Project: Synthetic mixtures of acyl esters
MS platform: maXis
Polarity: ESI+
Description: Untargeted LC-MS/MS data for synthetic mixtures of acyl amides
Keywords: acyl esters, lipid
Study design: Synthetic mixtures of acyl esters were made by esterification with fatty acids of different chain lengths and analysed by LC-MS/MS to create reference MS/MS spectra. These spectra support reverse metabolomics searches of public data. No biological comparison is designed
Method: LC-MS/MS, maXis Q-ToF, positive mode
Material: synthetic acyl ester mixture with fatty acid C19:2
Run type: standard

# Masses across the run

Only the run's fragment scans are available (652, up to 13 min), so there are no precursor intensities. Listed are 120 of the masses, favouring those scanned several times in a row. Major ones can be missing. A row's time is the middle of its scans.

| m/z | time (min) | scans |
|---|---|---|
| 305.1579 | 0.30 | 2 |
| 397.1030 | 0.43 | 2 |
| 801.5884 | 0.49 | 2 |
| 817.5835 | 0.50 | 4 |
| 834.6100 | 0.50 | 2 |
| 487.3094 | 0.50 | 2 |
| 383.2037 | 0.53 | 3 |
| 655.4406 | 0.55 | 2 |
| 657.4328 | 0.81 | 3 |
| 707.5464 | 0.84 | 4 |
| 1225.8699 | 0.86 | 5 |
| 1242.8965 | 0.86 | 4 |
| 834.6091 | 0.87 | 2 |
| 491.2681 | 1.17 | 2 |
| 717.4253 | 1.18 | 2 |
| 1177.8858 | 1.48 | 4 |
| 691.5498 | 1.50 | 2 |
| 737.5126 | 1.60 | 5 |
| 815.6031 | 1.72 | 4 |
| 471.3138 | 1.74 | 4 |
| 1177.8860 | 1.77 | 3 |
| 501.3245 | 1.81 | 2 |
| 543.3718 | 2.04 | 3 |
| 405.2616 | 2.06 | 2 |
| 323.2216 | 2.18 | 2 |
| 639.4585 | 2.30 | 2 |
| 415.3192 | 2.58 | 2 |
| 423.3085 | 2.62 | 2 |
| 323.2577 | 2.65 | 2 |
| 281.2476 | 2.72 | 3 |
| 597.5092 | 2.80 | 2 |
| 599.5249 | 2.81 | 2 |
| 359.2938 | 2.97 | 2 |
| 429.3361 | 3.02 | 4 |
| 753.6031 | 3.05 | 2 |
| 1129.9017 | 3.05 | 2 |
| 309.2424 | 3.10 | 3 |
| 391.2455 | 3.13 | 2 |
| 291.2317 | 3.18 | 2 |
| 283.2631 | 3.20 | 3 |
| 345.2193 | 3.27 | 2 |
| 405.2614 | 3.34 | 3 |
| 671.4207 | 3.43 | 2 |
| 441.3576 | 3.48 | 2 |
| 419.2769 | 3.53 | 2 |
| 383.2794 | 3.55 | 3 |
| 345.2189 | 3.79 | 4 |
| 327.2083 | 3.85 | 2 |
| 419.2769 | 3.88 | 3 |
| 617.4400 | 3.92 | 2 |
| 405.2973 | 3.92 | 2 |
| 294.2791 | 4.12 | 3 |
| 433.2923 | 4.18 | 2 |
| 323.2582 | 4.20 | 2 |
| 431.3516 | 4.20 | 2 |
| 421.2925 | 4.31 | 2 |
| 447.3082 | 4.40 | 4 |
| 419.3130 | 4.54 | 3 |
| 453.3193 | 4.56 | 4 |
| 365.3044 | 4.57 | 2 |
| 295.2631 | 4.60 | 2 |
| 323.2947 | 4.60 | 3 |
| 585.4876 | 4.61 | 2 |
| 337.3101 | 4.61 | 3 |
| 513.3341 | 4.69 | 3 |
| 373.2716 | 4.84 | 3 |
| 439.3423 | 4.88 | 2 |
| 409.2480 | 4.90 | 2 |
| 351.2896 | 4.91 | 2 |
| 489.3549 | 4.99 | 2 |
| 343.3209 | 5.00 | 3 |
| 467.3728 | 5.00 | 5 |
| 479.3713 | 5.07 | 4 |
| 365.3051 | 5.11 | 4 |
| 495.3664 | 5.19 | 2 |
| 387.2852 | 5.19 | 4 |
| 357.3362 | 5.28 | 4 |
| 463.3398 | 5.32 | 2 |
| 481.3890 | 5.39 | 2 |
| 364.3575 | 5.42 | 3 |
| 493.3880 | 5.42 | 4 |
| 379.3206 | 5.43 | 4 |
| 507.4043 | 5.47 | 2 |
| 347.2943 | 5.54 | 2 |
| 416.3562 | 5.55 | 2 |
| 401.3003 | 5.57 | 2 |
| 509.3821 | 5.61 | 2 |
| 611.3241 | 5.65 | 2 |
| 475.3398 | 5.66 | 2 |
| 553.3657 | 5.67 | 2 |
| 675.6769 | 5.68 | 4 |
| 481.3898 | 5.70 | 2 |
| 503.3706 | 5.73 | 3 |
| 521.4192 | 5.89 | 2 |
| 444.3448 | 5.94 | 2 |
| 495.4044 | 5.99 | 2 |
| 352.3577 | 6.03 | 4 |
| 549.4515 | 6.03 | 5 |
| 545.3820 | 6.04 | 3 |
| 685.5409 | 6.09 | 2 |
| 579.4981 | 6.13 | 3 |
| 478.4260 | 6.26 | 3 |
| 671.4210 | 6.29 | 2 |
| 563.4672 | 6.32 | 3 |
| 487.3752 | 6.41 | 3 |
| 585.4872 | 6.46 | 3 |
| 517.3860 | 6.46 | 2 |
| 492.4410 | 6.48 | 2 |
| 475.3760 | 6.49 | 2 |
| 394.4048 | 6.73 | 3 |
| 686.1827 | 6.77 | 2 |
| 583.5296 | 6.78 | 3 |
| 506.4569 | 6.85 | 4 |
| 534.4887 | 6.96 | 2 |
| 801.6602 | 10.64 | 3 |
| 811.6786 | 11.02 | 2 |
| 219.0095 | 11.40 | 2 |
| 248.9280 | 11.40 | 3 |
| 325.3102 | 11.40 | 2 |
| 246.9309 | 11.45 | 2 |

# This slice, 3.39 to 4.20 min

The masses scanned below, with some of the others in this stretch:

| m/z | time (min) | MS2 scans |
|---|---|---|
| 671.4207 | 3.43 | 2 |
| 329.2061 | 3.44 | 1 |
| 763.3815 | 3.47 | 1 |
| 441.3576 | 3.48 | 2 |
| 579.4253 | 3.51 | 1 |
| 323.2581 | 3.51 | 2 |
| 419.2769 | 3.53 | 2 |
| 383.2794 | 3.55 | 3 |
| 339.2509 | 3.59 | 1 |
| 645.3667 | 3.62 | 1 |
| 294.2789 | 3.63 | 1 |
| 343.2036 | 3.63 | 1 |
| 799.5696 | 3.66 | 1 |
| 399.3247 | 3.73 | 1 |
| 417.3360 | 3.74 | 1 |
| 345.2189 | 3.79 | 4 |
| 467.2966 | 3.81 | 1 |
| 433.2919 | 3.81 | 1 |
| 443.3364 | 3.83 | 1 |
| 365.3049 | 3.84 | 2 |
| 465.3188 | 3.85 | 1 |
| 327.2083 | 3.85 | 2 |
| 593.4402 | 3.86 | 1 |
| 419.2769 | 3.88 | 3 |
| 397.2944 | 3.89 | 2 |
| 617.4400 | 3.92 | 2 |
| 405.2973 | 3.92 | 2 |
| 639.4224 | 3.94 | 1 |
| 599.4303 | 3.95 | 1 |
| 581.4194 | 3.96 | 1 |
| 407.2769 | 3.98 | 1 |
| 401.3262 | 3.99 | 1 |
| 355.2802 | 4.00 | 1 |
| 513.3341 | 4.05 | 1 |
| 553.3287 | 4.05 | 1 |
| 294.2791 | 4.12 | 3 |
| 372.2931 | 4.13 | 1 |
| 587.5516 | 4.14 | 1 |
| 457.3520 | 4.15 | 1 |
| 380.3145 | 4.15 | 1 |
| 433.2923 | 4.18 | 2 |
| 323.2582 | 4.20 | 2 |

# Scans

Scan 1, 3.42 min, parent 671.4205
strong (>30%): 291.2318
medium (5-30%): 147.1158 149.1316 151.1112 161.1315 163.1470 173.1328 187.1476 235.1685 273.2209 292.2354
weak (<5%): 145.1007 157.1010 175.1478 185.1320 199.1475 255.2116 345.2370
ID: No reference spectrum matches. No confident formula. By mass alone: 173.1328 C13H17+.

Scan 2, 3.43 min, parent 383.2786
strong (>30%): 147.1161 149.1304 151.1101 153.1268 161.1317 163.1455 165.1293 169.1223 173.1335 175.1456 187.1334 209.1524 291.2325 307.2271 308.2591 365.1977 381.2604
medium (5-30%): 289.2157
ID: Likely formula C22H38O5 ([M+H]+, ion C22H39O5+).

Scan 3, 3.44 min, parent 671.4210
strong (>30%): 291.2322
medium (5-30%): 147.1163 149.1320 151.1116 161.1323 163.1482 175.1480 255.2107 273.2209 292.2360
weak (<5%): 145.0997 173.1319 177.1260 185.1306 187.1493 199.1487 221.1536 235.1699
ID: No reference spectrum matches. No confident formula.

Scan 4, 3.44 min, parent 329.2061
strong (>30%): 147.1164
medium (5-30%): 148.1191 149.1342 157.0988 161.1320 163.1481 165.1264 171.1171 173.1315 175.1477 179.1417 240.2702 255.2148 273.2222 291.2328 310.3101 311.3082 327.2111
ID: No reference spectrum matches. No confident formula. By mass alone: 173.1315 C13H17+, 171.1171 C13H15+.

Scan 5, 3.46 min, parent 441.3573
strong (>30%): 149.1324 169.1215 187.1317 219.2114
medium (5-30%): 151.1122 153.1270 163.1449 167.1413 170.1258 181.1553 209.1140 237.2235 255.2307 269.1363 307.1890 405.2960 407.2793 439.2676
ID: Likely formula C26H48O5 ([M+H]+, ion C26H49O5+). Estimated probability 0.79.
Peak formulas, by exact mass: 169.1215 = C10H17O2+ | 187.1317 = C10H19O3+ | 255.2307 = C16H31O2+ loss of C10H18O3

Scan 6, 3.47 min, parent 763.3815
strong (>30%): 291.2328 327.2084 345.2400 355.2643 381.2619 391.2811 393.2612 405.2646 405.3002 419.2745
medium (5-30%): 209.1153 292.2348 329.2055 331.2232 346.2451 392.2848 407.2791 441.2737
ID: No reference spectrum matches. No confident formula.

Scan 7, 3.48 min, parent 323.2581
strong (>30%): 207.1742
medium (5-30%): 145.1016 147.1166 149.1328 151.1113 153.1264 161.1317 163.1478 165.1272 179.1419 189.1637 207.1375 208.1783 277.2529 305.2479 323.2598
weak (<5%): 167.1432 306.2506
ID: Ion formula C20H35O3+; adduct and structure open. Estimated probability 1.00.
Peak formulas, by exact mass: 165.1272 = C11H17O+ loss of C9H18O2 | 167.1432 = C11H19O+ loss of C9H16O2 | 179.1419 = C12H19O+ loss of C8H16O2 | 189.1637 = C14H21+ loss of C6H14O3 | 207.1375 = C13H19O2+ loss of C7H16O | 207.1742 = C14H23O+ loss of C6H12O2 | 277.2529 = C19H33O+ loss of CH2O2 | 305.2479 = C20H33O2+ loss of H2O | 323.2598 = C20H35O3+ precursor

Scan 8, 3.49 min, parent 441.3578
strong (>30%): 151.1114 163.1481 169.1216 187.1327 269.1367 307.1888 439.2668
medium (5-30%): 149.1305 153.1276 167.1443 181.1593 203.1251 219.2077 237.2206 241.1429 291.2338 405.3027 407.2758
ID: Likely formula C26H48O5 ([M+H]+, ion C26H49O5+).

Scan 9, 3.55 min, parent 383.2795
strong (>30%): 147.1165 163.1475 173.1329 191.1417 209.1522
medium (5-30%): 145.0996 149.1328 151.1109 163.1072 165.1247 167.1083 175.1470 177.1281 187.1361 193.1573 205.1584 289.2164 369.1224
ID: Likely formula C22H38O5 ([M+H]+, ion C22H39O5+). Estimated probability 0.82.
Peak formulas, by exact mass: 173.1329 = C13H17+ | 193.1573 = C13H21O+ loss of C9H18O4 | 205.1584 = C14H21O+ loss of C8H18O4 | 289.2164 = C19H29O2+

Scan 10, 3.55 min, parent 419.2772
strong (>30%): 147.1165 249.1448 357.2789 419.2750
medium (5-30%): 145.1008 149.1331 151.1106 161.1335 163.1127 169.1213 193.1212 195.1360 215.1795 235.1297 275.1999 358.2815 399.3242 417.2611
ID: Ion formula probably C23H40NaO5+. Estimated probability 0.53.
Peak formulas, by exact mass: 169.1213 = C10H17O2+ | 193.1212 = C12H17O2+ | 195.1360 = C10H20NaO2+ | 215.1795 = C16H23+ | 235.1297 = C12H20NaO3+ loss of C11H20O2 | 249.1448 = C13H22NaO3+ loss of C10H18O2 | 275.1999 = C18H27O2+ | 419.2750 = C23H40NaO5+ precursor

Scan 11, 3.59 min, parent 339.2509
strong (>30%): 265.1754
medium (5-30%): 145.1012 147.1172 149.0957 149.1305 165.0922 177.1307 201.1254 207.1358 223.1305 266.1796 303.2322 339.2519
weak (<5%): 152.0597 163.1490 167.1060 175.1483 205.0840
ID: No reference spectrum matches. No confident formula. By mass alone: 149.0957 C10H13O+.

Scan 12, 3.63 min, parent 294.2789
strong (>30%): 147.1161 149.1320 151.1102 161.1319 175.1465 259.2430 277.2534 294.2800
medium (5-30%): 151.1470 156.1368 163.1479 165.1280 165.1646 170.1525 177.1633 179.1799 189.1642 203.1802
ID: Ion formula C19H36NO+; adduct and structure open. Estimated probability 0.99.
Peak formulas, by exact mass: 151.1470 = C11H19+ loss of C8H17NO | 165.1280 = C11H17O+ loss of C8H19N | 177.1633 = C13H21+ loss of C6H15NO | 179.1799 = C13H23+ loss of C6H13NO | 277.2534 = C19H33O+ loss of NH3 | 294.2800 = C19H36NO+ precursor

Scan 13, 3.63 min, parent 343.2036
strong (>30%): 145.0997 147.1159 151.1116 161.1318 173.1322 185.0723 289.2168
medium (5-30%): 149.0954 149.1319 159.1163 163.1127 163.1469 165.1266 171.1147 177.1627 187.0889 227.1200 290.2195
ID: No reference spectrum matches. No confident formula. By mass alone: 173.1322 C13H17+, 159.1163 C12H15+.

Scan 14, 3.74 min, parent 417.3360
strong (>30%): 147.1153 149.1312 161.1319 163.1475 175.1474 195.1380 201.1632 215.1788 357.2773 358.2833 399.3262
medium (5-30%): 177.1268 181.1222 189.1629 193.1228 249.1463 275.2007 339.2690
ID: Ion formula C27H45O3+; adduct and structure open. Estimated probability 1.00. Class: Steroids and steroid derivatives.
Chance of each structure for C27H46O4 [M+H-H2O]+: 0.12 CC(C)OC(=O)CCC(C)C1CCC2C3CC(O)C4CC(O)CCC4(C)C3CCC12C (in silico) | 0.12 CC(C)OC(=O)CCC(C)C1CCC2C3C(O)CC4CC(O)CCC4(C)C3CCC12C | 0.06 CC(C)OC1CC2CC(O)CCC2(C)C2CCC3(C)C(C(C)CCC(=O)O)CCC3C12 | 0.70 something else
Peak formulas, by exact mass: 177.1268 = C12H17O+ | 181.1222 = C11H17O2+ | 189.1629 = C14H21+ | 193.1228 = C12H17O2+ | 195.1380 = C12H19O2+ | 201.1632 = C15H21+ | 215.1788 = C16H23+ | 275.2007 = C18H27O2+ loss of C9H18O | 339.2690 = C24H35O+ | 357.2773 = C24H37O2+ loss of C3H8O | 399.3262 = C27H43O2+ loss of H2O

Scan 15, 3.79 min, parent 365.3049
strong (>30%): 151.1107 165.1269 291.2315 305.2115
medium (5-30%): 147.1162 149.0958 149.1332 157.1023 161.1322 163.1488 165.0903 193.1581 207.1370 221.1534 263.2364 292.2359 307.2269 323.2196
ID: Likely formula C23H40O3 ([M+H]+, ion C23H41O3+). Estimated probability 0.70.
Peak formulas, by exact mass: 149.0958 = C10H13O+ | 165.0903 = C10H13O2+ | 165.1269 = C11H17O+ | 193.1581 = C13H21O+ loss of C10H20O2 | 207.1370 = C13H19O2+ loss of C10H22O | 221.1534 = C14H21O2+ loss of C9H20O | 263.2364 = C18H31O+ loss of C5H10O2 | 307.2269 = C19H31O3+ loss of C4H10

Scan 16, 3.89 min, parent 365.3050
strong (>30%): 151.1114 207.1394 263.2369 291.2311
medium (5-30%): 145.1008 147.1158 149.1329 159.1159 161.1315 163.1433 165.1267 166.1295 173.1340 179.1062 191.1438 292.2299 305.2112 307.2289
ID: Likely formula C23H40O3 ([M+H]+, ion C23H41O3+). Estimated probability 0.71.
Peak formulas, by exact mass: 159.1159 = C12H15+ | 165.1267 = C11H17O+ | 179.1062 = C11H15O2+ loss of C12H26O | 263.2369 = C18H31O+ loss of C5H10O2

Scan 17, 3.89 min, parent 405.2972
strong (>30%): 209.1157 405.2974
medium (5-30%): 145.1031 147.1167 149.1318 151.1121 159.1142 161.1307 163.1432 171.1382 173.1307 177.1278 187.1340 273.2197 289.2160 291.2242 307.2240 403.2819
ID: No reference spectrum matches. No confident formula. By mass alone: 171.1382 C10H19O2+.

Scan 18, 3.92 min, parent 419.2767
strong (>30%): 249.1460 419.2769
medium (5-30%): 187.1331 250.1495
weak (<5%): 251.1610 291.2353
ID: Likely formula C23H40O5 ([M+Na]+, ion C23H40NaO5+). Estimated probability 0.85.
Chance of each structure for C23H40O5 [M+Na]+: 0.04 CC(CC1CCCCC1)C(=O)OCC(O)COC(=O)C(C)CC1CCCCC1 | 0.04 CC(C)=CCCC(C)CC(=O)OCC(O)COC(=O)CC(C)CCC=C(C)C | 0.92 something else
Peak formulas, by exact mass: 187.1331 = C10H19O3+ | 249.1460 = C13H22NaO3+ loss of C10H18O2 | 419.2769 = C23H40NaO5+ precursor

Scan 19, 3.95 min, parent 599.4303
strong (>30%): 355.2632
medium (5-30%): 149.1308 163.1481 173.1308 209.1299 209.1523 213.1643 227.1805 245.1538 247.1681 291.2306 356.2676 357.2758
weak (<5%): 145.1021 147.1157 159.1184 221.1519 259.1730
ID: Ion formula probably C37H59O6+. Estimated probability 0.81.
Peak formulas, by exact mass: 209.1523 = C13H21O2+ | 213.1643 = C16H21+ | 245.1538 = C16H21O2+ | 247.1681 = C16H23O2+ | 355.2632 = C24H35O2+

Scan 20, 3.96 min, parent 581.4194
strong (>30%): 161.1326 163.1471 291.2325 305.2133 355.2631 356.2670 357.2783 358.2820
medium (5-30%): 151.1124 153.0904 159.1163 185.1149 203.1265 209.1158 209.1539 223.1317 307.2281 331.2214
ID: Ion formula probably C37H57O5+. Estimated probability 0.79.
Peak formulas, by exact mass: 153.0904 = C9H13O2+ | 159.1163 = C12H15+ | 203.1265 = C10H19O4+ | 209.1539 = C13H21O2+ | 223.1317 = C13H19O3+ | 355.2631 = C24H35O2+ | 357.2783 = C24H37O2+

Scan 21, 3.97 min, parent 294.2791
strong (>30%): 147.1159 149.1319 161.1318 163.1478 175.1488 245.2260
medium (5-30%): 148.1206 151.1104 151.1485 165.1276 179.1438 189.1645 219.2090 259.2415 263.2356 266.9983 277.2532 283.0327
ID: Ion formula C19H36NO+; adduct and structure open. Estimated probability 0.99.
Peak formulas, by exact mass: 151.1485 = C11H19+ loss of C8H17NO | 165.1276 = C11H17O+ loss of C8H19N | 245.2260 = C18H29+ | 259.2415 = C19H31+ loss of H2O + NH3 | 263.2356 = C18H31O+ loss of CH5N | 277.2532 = C19H33O+ loss of NH3

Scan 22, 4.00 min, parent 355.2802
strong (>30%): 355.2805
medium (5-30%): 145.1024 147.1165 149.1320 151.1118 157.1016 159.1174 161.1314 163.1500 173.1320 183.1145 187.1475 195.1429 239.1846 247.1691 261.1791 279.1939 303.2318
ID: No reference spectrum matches. No confident formula.

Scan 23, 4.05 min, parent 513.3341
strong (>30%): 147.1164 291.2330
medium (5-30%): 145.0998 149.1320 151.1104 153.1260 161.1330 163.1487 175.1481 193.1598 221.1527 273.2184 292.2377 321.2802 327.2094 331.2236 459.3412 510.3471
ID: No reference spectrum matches. No confident formula.

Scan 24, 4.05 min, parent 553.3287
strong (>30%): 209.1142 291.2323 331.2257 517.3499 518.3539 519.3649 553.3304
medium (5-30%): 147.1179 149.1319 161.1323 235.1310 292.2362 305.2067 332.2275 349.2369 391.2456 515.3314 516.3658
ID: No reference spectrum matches. No confident formula. Precursor loses HCl to 517.3499.

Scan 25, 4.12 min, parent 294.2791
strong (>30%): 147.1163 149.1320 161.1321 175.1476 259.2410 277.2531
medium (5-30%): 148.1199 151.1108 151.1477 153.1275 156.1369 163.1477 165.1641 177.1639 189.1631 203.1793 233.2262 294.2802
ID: Ion formula C19H36NO+; adduct and structure open. Estimated probability 0.99.
Peak formulas, by exact mass: 151.1477 = C11H19+ loss of C8H17NO | 165.1641 = C12H21+ loss of C7H15NO | 177.1639 = C13H21+ loss of C6H15NO | 233.2262 = C17H29+ loss of C2H7NO | 259.2410 = C19H31+ loss of H2O + NH3 | 277.2531 = C19H33O+ loss of NH3 | 294.2802 = C19H36NO+ precursor

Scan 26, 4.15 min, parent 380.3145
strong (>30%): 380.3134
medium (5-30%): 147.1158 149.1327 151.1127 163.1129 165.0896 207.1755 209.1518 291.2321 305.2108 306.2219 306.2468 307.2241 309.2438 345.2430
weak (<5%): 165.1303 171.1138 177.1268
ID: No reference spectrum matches. Ranked ion formulas (unconfirmed): C23H42NO3+ 0.14.

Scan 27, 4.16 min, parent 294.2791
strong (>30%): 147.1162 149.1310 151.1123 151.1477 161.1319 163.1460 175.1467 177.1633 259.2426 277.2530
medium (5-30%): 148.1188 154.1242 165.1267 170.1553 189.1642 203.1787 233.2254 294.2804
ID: Ion formula C19H36NO+; adduct and structure open. Estimated probability 0.99.
Peak formulas, by exact mass: 151.1477 = C11H19+ loss of C8H17NO | 165.1267 = C11H17O+ loss of C8H19N | 177.1633 = C13H21+ loss of C6H15NO | 233.2254 = C17H29+ loss of C2H7NO | 259.2426 = C19H31+ loss of H2O + NH3 | 277.2530 = C19H33O+ loss of NH3 | 294.2804 = C19H36NO+ precursor

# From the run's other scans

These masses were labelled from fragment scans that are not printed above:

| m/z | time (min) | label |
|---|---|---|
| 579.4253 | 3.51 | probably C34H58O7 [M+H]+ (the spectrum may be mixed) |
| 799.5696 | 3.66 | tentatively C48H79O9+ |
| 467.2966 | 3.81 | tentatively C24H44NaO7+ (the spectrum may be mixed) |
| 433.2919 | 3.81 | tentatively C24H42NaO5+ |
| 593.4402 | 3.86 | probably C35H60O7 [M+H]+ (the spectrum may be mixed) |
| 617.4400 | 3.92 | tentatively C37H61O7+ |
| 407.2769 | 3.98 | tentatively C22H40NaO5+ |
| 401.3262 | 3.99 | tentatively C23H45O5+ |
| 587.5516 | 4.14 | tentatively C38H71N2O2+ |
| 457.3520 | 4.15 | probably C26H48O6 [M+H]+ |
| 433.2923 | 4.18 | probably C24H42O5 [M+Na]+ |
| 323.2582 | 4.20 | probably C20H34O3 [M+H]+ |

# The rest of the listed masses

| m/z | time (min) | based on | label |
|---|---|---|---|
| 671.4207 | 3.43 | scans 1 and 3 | not assigned |
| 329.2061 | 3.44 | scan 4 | not assigned |
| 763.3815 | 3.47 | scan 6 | not assigned |
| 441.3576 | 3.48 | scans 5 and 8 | probably C26H48O5 [M+H]+ |
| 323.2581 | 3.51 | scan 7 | C20H35O3+ |
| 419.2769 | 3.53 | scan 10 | tentatively C23H40NaO5+ |
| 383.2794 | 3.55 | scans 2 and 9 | probably C22H38O5 [M+H]+ |
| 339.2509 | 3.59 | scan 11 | not assigned |
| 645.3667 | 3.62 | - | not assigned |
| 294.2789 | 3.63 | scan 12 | C19H36NO+ |
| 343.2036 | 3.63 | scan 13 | not assigned |
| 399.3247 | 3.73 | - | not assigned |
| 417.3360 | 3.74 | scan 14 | C27H45O3+ |
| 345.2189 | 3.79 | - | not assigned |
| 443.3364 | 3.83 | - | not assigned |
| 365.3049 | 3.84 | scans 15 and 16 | probably C23H40O3 [M+H]+ |
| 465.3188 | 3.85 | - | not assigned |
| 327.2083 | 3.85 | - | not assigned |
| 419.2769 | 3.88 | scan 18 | probably C23H40O5 [M+Na]+ |
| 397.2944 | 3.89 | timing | probably [M+H]+ of the molecule that gives 419.2769 (C23H40O5) |
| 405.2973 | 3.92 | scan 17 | not assigned |
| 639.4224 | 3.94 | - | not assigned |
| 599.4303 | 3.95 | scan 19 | tentatively C37H59O6+ |
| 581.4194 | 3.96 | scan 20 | tentatively C37H57O5+ |
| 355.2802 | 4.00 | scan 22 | not assigned |
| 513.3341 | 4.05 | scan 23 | not assigned |
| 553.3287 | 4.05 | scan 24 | not assigned |
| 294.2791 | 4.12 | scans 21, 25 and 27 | C19H36NO+ |
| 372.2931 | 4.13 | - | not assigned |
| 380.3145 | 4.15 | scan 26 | not assigned |

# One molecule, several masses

- At 3.88 min, 2 masses probably come from one molecule, C23H40O5: 419.2769 [M+Na]+ and 397.2944 [M+H]+.